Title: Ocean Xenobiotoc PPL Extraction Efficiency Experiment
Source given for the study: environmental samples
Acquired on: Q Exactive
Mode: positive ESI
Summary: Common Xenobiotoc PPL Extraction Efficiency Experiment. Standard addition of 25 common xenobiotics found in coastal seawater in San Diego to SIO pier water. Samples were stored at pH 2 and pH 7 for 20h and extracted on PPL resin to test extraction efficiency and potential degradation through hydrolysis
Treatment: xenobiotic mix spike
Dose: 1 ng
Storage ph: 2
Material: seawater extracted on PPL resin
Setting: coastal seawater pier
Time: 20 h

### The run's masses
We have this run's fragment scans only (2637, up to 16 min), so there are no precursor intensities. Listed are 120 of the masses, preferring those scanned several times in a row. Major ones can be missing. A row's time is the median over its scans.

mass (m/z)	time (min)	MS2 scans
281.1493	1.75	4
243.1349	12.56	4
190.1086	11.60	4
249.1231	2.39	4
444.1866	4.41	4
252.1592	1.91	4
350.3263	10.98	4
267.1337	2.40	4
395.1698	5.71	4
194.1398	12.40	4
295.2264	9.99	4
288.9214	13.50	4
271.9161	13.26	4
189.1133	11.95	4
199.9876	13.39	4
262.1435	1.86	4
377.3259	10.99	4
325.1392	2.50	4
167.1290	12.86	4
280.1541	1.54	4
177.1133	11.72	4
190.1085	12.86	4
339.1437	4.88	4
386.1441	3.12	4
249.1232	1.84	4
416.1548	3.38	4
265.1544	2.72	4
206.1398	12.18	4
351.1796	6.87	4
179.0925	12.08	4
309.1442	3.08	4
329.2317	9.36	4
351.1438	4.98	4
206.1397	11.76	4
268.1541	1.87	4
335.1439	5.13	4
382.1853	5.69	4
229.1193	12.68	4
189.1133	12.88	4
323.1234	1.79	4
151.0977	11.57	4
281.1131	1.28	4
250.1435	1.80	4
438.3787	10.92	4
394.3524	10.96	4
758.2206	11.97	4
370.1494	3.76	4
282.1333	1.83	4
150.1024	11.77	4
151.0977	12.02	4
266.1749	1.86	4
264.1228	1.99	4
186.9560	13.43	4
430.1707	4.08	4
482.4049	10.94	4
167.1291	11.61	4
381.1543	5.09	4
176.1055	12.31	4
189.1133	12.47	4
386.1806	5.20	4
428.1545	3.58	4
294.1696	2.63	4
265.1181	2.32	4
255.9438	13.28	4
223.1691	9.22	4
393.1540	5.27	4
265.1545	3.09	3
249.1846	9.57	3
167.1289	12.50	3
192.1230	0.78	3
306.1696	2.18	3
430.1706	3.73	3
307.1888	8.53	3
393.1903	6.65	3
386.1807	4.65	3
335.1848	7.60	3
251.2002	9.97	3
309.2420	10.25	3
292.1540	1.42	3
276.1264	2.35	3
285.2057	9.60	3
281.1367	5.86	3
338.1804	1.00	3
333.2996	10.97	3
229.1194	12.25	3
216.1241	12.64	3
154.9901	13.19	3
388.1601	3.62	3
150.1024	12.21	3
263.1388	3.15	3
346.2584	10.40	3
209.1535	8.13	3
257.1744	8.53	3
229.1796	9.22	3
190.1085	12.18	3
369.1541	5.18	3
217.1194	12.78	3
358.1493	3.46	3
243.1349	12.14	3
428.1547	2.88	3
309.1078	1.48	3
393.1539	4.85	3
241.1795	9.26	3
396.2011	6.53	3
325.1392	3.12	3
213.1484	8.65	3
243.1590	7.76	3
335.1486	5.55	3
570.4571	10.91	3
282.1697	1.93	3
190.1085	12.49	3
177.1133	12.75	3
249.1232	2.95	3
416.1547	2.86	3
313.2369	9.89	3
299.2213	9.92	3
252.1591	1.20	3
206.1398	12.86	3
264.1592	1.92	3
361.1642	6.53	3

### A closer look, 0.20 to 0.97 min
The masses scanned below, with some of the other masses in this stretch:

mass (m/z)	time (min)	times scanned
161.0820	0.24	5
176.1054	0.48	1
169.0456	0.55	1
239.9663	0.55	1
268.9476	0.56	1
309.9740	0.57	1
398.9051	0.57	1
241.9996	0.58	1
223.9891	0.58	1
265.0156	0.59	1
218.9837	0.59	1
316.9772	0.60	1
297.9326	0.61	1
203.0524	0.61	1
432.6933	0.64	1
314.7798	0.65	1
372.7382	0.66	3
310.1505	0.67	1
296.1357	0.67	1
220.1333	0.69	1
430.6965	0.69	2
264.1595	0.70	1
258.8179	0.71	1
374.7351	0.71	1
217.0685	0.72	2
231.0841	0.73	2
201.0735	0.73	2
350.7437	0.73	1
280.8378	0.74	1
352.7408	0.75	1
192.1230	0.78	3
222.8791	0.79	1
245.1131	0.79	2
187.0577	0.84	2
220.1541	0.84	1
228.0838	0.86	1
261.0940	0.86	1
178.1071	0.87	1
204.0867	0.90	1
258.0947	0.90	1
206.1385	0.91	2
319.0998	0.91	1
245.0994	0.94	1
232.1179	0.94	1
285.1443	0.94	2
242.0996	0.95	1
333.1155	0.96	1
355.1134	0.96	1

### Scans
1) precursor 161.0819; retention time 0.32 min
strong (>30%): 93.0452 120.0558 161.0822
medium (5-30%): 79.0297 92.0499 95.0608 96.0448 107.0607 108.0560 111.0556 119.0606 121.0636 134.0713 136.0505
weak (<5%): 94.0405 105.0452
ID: Ion formula C8H9N4+; adduct and structure open.
Peak formulas, by exact mass:
  m/z 161.0822 precursor
  m/z 134.0713 C7H8N3+ (HCN lost)
  m/z 121.0636 C6H7N3+•
  m/z 120.0558 C6H6N3+ (C2H3N lost)
  m/z 119.0606 C7H7N2+ (CH2N2 lost)
  m/z 108.0560 C5H6N3+ (C3H3N lost)
  m/z 107.0607 C6H7N2+ (C2H2N2 lost)
  m/z 105.0452 C6H5N2+ (C2H4N2 lost)
  m/z 95.0608 C5H7N2+ (C3H2N2 lost)
  m/z 94.0405 C4H4N3+ (C4H5N lost)
  m/z 93.0452 C5H5N2+ (C3H4N2 lost)
  m/z 92.0499 C6H6N+ (C2H3N3 lost)
  m/z 79.0297 C4H3N2+ (C4H6N2 lost)

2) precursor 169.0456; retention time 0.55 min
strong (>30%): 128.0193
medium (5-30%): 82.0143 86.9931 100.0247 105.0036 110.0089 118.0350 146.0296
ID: Likely magnesium adduct ion: MgC5H9N2O3+.

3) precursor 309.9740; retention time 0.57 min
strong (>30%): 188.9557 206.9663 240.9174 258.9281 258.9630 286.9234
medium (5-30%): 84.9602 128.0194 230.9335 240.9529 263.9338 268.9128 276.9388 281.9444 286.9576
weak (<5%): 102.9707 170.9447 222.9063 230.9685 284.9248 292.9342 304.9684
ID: Likely inorganic or metal-containing ion.

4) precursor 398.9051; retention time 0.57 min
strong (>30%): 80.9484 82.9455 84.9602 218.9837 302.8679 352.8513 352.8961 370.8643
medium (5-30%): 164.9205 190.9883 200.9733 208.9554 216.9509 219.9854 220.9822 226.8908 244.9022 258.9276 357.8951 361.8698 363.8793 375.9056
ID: Likely inorganic or metal-containing ion.

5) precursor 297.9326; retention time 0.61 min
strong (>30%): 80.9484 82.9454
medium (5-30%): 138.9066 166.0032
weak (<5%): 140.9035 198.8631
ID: Likely inorganic or metal-containing ion.

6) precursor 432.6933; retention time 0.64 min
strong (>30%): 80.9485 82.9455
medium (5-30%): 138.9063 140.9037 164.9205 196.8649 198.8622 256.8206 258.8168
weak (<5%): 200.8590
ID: Likely inorganic or metal-containing ion.

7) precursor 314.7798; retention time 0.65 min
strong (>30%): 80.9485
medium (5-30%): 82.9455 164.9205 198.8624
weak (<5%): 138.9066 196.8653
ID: Likely inorganic or metal-containing ion.

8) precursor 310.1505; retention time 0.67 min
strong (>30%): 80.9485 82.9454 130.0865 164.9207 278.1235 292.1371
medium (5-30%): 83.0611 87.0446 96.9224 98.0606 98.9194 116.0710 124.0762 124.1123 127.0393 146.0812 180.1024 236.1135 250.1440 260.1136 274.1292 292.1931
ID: Losses from the precursor: 2 H2O to 274.1292, C6H12O6 to 130.0865. Small ions: 146.0812 C6H12NO3+, 130.0865 C6H12NO2+, 116.0710 C5H10NO2+, 98.0606 C5H8NO+, 87.0446 C4H7O2+.

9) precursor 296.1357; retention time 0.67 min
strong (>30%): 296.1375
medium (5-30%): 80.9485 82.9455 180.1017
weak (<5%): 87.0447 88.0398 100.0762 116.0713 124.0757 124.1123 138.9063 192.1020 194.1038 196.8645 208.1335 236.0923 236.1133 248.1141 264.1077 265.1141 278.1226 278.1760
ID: Small ions: 124.1123 C8H14N+, 124.0757 C7H10NO+, 100.0762 C5H10NO+, 88.0398 C3H6NO2+, 87.0447 C4H7O2+.

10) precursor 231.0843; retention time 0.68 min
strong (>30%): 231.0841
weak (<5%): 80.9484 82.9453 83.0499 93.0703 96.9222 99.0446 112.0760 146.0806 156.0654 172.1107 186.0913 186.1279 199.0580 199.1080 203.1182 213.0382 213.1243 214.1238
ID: Losses from the precursor: CH4O to 199.0580. Small ions: 156.0654 C7H10NO3+, 112.0760 C6H10NO+, 93.0703 C7H9+.

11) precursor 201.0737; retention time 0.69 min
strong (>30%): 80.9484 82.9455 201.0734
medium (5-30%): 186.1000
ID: Ion formula probably C7H14NaO5+. A better scan would help confirm this. Some main peaks are unassigned, so the spectrum may be mixed.

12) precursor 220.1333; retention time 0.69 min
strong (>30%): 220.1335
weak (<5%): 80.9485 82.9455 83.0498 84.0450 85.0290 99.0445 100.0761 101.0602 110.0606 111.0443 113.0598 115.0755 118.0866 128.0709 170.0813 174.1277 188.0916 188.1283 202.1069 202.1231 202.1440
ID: C13H18NO2+; most likely C13H17NO2 as [M+H]+. No structure assigned.
Peak formulas, by exact mass:
  m/z 220.1335 precursor
  m/z 202.1231 C13H16NO+ (H2O lost)
  m/z 174.1277 C12H16N+ (CH2O2 lost)
  m/z 128.0709 C6H10NO2+ (C7H8 lost)
  m/z 118.0866 C5H12NO2+
  m/z 115.0755 C6H11O2+
  m/z 113.0598 C6H9O2+
  m/z 111.0443 C6H7O2+
  m/z 110.0606 C6H8NO+
  m/z 101.0602 C5H9O2+
  m/z 100.0761 C5H10NO+
  m/z 99.0445 C5H7O2+
  m/z 85.0290 C4H5O2+
  m/z 84.0450 C4H6NO+
  m/z 83.0498 C5H7O+
Ranked candidates for C13H17NO2 [M+H]+:
  0.26 Pethidinic acid, CN1CCC(C(=O)O)(c2ccccc2)CC1
  0.06 4-(5,6,7,8-tetrahydroquinolin-3-yl)butanoic acid, O=C(O)CCCc1cnc2c(c1)CCCC2
  0.04 4-(5,6,7,8-tetrahydroquinolin-2-yl)butanoic acid, O=C(O)CCCc1ccc2c(n1)CCCC2
  0.03 CC12CC=C3NC(=O)CCC3C1CCC2=O
  0.03 Cc1ccc2c(n1)CC(C(=O)O)CCC2C (in silico)
  0.58 none of these

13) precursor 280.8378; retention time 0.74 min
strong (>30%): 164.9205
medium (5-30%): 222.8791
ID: Likely inorganic or metal-containing ion.

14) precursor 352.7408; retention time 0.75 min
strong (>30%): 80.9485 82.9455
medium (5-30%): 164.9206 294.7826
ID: Likely inorganic or metal-containing ion.

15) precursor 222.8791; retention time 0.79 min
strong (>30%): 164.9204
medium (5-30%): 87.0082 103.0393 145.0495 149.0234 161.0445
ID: Unassigned.

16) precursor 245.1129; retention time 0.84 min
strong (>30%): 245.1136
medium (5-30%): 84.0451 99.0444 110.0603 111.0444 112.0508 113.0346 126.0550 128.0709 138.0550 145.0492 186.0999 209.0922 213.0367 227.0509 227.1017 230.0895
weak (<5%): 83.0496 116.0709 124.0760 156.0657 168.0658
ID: Ion formula probably C10H17N2O5+.
Peak formulas, by exact mass:
  m/z 245.1136 precursor
  m/z 230.0895 C9H14N2O5+•
  m/z 209.0922 C10H13N2O3+ (2 H2O lost)
  m/z 168.0658 C8H10NO3+ (C2H7NO2 lost)
  m/z 156.0657 C7H10NO3+ (C3H7NO2 lost)
  m/z 145.0492 C6H9O4+
  m/z 138.0550 C7H8NO2+
  m/z 128.0709 C6H10NO2+
  m/z 126.0550 C6H8NO2+
  m/z 124.0760 C7H10NO+
  m/z 116.0709 C5H10NO2+
  m/z 113.0346 C4H5N2O2+
  m/z 111.0444 C6H7O2+
  m/z 110.0603 C6H8NO+
  m/z 99.0444 C5H7O2+
  m/z 84.0451 C4H6NO+
  m/z 83.0496 C5H7O+
Ranked candidates for C10H16N2O5 [M+H]+:
  0.29 Palythine, COC1=C(N)CC(O)(CO)CC1=NCC(=O)O
  0.71 none of these

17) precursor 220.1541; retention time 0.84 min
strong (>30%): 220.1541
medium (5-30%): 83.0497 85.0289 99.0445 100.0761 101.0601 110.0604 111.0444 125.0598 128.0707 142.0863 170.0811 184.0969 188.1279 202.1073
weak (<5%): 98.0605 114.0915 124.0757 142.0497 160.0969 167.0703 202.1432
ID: Ion formula probably C10H22NO4+.
Peak formulas, by exact mass:
  m/z 220.1541 precursor
  m/z 188.1279 C9H18NO3+ (CH4O lost)
  m/z 160.0969 C7H14NO3+ (C3H8O lost)
  m/z 142.0863 C7H12NO2+
  m/z 125.0598 C7H9O2+
  m/z 124.0757 C7H10NO+
  m/z 114.0915 C6H12NO+
  m/z 111.0444 C6H7O2+
  m/z 110.0604 C6H8NO+
  m/z 101.0601 C5H9O2+
  m/z 100.0761 C5H10NO+
  m/z 99.0445 C5H7O2+
  m/z 98.0605 C5H8NO+
  m/z 85.0289 C4H5O2+
  m/z 83.0497 C5H7O+

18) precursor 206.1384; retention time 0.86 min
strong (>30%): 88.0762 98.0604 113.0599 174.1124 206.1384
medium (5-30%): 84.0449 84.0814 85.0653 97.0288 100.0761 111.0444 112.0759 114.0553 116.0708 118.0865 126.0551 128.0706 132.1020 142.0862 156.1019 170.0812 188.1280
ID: Ion formula C9H20NO4+; adduct and structure open.
Peak formulas, by exact mass:
  m/z 206.1384 precursor
  m/z 188.1280 C9H18NO3+ (H2O lost)
  m/z 174.1124 C8H16NO3+ (CH4O lost)
  m/z 156.1019 C8H14NO2+
  m/z 142.0862 C7H12NO2+
  m/z 132.1020 C6H14NO2+ (C3H6O2 lost)
  m/z 128.0706 C6H10NO2+
  m/z 126.0551 C6H8NO2+
  m/z 118.0865 C5H12NO2+ (C4H8O2 lost)
  m/z 116.0708 C5H10NO2+ (C4H10O2 lost)
  m/z 113.0599 C6H9O2+
  m/z 112.0759 C6H10NO+
  m/z 111.0444 C6H7O2+
  m/z 100.0761 C5H10NO+
  m/z 98.0604 C5H8NO+
  m/z 97.0288 C5H5O2+
  m/z 88.0762 C4H10NO+
  m/z 85.0653 C5H9O+
  m/z 84.0814 C5H10N+
  m/z 84.0449 C4H6NO+

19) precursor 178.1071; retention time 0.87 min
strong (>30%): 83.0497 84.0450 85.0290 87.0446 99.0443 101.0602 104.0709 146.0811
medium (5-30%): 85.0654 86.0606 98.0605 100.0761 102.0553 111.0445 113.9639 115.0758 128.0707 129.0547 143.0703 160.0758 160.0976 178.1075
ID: Ion formula C7H16NO4+; adduct and structure open.
Peak formulas, by exact mass:
  m/z 178.1075 precursor
  m/z 160.0976 C7H14NO3+ (H2O lost)
  m/z 146.0811 C6H12NO3+ (CH4O lost)
  m/z 143.0703 C7H11O3+ (H2O + NH3 lost)
  m/z 129.0547 C6H9O3+
  m/z 128.0707 C6H10NO2+
  m/z 115.0758 C6H11O2+ (CH5NO2 lost)
  m/z 111.0445 C6H7O2+
  m/z 104.0709 C4H10NO2+ (C3H6O2 lost)
  m/z 102.0553 C4H8NO2+ (C3H8O2 lost)
  m/z 101.0602 C5H9O2+ (C2H7NO2 lost)
  m/z 100.0761 C5H10NO+ (C2H6O3 lost)
  m/z 99.0443 C5H7O2+
  m/z 98.0605 C5H8NO+
  m/z 87.0446 C4H7O2+ (C3H9NO2 lost)
  m/z 86.0606 C4H8NO+ (C3H8O3 lost)
  m/z 85.0654 C5H9O+ (C2H7NO3 lost)
  m/z 85.0290 C4H5O2+
  m/z 84.0450 C4H6NO+
  m/z 83.0497 C5H7O+

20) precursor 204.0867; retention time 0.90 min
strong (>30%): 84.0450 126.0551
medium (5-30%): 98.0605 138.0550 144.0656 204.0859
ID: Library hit: N-acetylglucosamine; C8H15NO6; [M+H-H2O]+; CC(O)=NC1C(O)OC(CO)C(O)C1O.
Peak formulas, by exact mass:
  m/z 204.0859 precursor
  m/z 144.0656 C6H10NO3+ (C2H4O2 lost)
  m/z 138.0550 C7H8NO2+
  m/z 126.0551 C6H8NO2+ (C2H6O3 lost)
  m/z 98.0605 C5H8NO+
  m/z 84.0450 C4H6NO+

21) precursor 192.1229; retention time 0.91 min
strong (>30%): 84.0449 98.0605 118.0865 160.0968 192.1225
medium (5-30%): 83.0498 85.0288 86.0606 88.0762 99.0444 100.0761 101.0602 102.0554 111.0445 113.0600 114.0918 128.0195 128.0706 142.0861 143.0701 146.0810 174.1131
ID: Ion formula C8H18NO4+; adduct and structure open.
Peak formulas, by exact mass:
  m/z 192.1225 precursor
  m/z 174.1131 C8H16NO3+ (H2O lost)
  m/z 160.0968 C7H14NO3+ (CH4O lost)
  m/z 146.0810 C6H12NO3+ (C2H6O lost)
  m/z 143.0701 C7H11O3+
  m/z 142.0861 C7H12NO2+
  m/z 128.0706 C6H10NO2+
  m/z 118.0865 C5H12NO2+ (C3H6O2 lost)
  m/z 114.0918 C6H12NO+ (C2H6O3 lost)
  m/z 113.0600 C6H9O2+
  m/z 111.0445 C6H7O2+
  m/z 102.0554 C4H8NO2+ (C4H10O2 lost)
  m/z 101.0602 C5H9O2+ (C3H9NO2 lost)
  m/z 100.0761 C5H10NO+ (C3H8O3 lost)
  m/z 99.0444 C5H7O2+
  m/z 98.0605 C5H8NO+
  m/z 88.0762 C4H10NO+
  m/z 86.0606 C4H8NO+
  m/z 85.0288 C4H5O2+
  m/z 84.0449 C4H6NO+
  m/z 83.0498 C5H7O+

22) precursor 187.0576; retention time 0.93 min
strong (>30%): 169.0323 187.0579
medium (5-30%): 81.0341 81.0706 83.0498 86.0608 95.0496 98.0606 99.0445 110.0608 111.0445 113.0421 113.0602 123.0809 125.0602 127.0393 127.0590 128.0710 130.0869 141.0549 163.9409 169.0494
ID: C6H12NaO5+; most likely C6H12O5 as [M+Na]+. No structure assigned.

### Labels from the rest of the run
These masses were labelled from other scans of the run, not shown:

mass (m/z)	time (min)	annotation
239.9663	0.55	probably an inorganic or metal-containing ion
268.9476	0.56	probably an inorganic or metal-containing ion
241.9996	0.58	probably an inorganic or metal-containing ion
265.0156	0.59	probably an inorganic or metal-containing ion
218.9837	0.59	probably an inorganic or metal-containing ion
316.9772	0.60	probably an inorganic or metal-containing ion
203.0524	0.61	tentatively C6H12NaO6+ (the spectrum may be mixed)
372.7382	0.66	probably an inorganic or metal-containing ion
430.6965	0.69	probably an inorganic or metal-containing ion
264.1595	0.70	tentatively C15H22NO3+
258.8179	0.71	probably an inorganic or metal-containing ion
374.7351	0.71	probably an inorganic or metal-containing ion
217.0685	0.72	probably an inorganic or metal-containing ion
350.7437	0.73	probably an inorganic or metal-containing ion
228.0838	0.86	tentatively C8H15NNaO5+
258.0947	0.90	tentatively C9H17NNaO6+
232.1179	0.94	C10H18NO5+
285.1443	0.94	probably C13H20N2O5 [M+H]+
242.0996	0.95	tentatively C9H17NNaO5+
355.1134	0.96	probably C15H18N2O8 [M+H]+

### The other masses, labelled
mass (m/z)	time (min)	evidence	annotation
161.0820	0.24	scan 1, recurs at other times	C8H9N4+ (perhaps background, or a peak's tail)
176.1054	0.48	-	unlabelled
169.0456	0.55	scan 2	probably a magnesium adduct ion
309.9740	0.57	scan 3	probably an inorganic or metal-containing ion
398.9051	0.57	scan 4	probably an inorganic or metal-containing ion
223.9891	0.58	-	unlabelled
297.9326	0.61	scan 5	probably an inorganic or metal-containing ion
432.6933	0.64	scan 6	probably an inorganic or metal-containing ion
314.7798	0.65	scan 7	probably an inorganic or metal-containing ion
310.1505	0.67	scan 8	unlabelled
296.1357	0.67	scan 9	unlabelled
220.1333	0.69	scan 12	probably C13H17NO2 [M+H]+
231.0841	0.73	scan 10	unlabelled
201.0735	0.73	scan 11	tentatively C7H14NaO5+ (the spectrum may be mixed)
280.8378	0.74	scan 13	probably an inorganic or metal-containing ion
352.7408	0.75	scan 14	probably an inorganic or metal-containing ion
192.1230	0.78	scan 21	C8H18NO4+
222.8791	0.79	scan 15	unlabelled
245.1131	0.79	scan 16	tentatively C10H17N2O5+
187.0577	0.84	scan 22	probably C6H12O5 [M+Na]+
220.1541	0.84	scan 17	tentatively C10H22NO4+
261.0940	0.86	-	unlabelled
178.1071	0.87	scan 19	C7H16NO4+
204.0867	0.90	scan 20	putatively N-acetylglucosamine, C8H15NO6 [M+H-H2O]+
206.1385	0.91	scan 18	C9H20NO4+
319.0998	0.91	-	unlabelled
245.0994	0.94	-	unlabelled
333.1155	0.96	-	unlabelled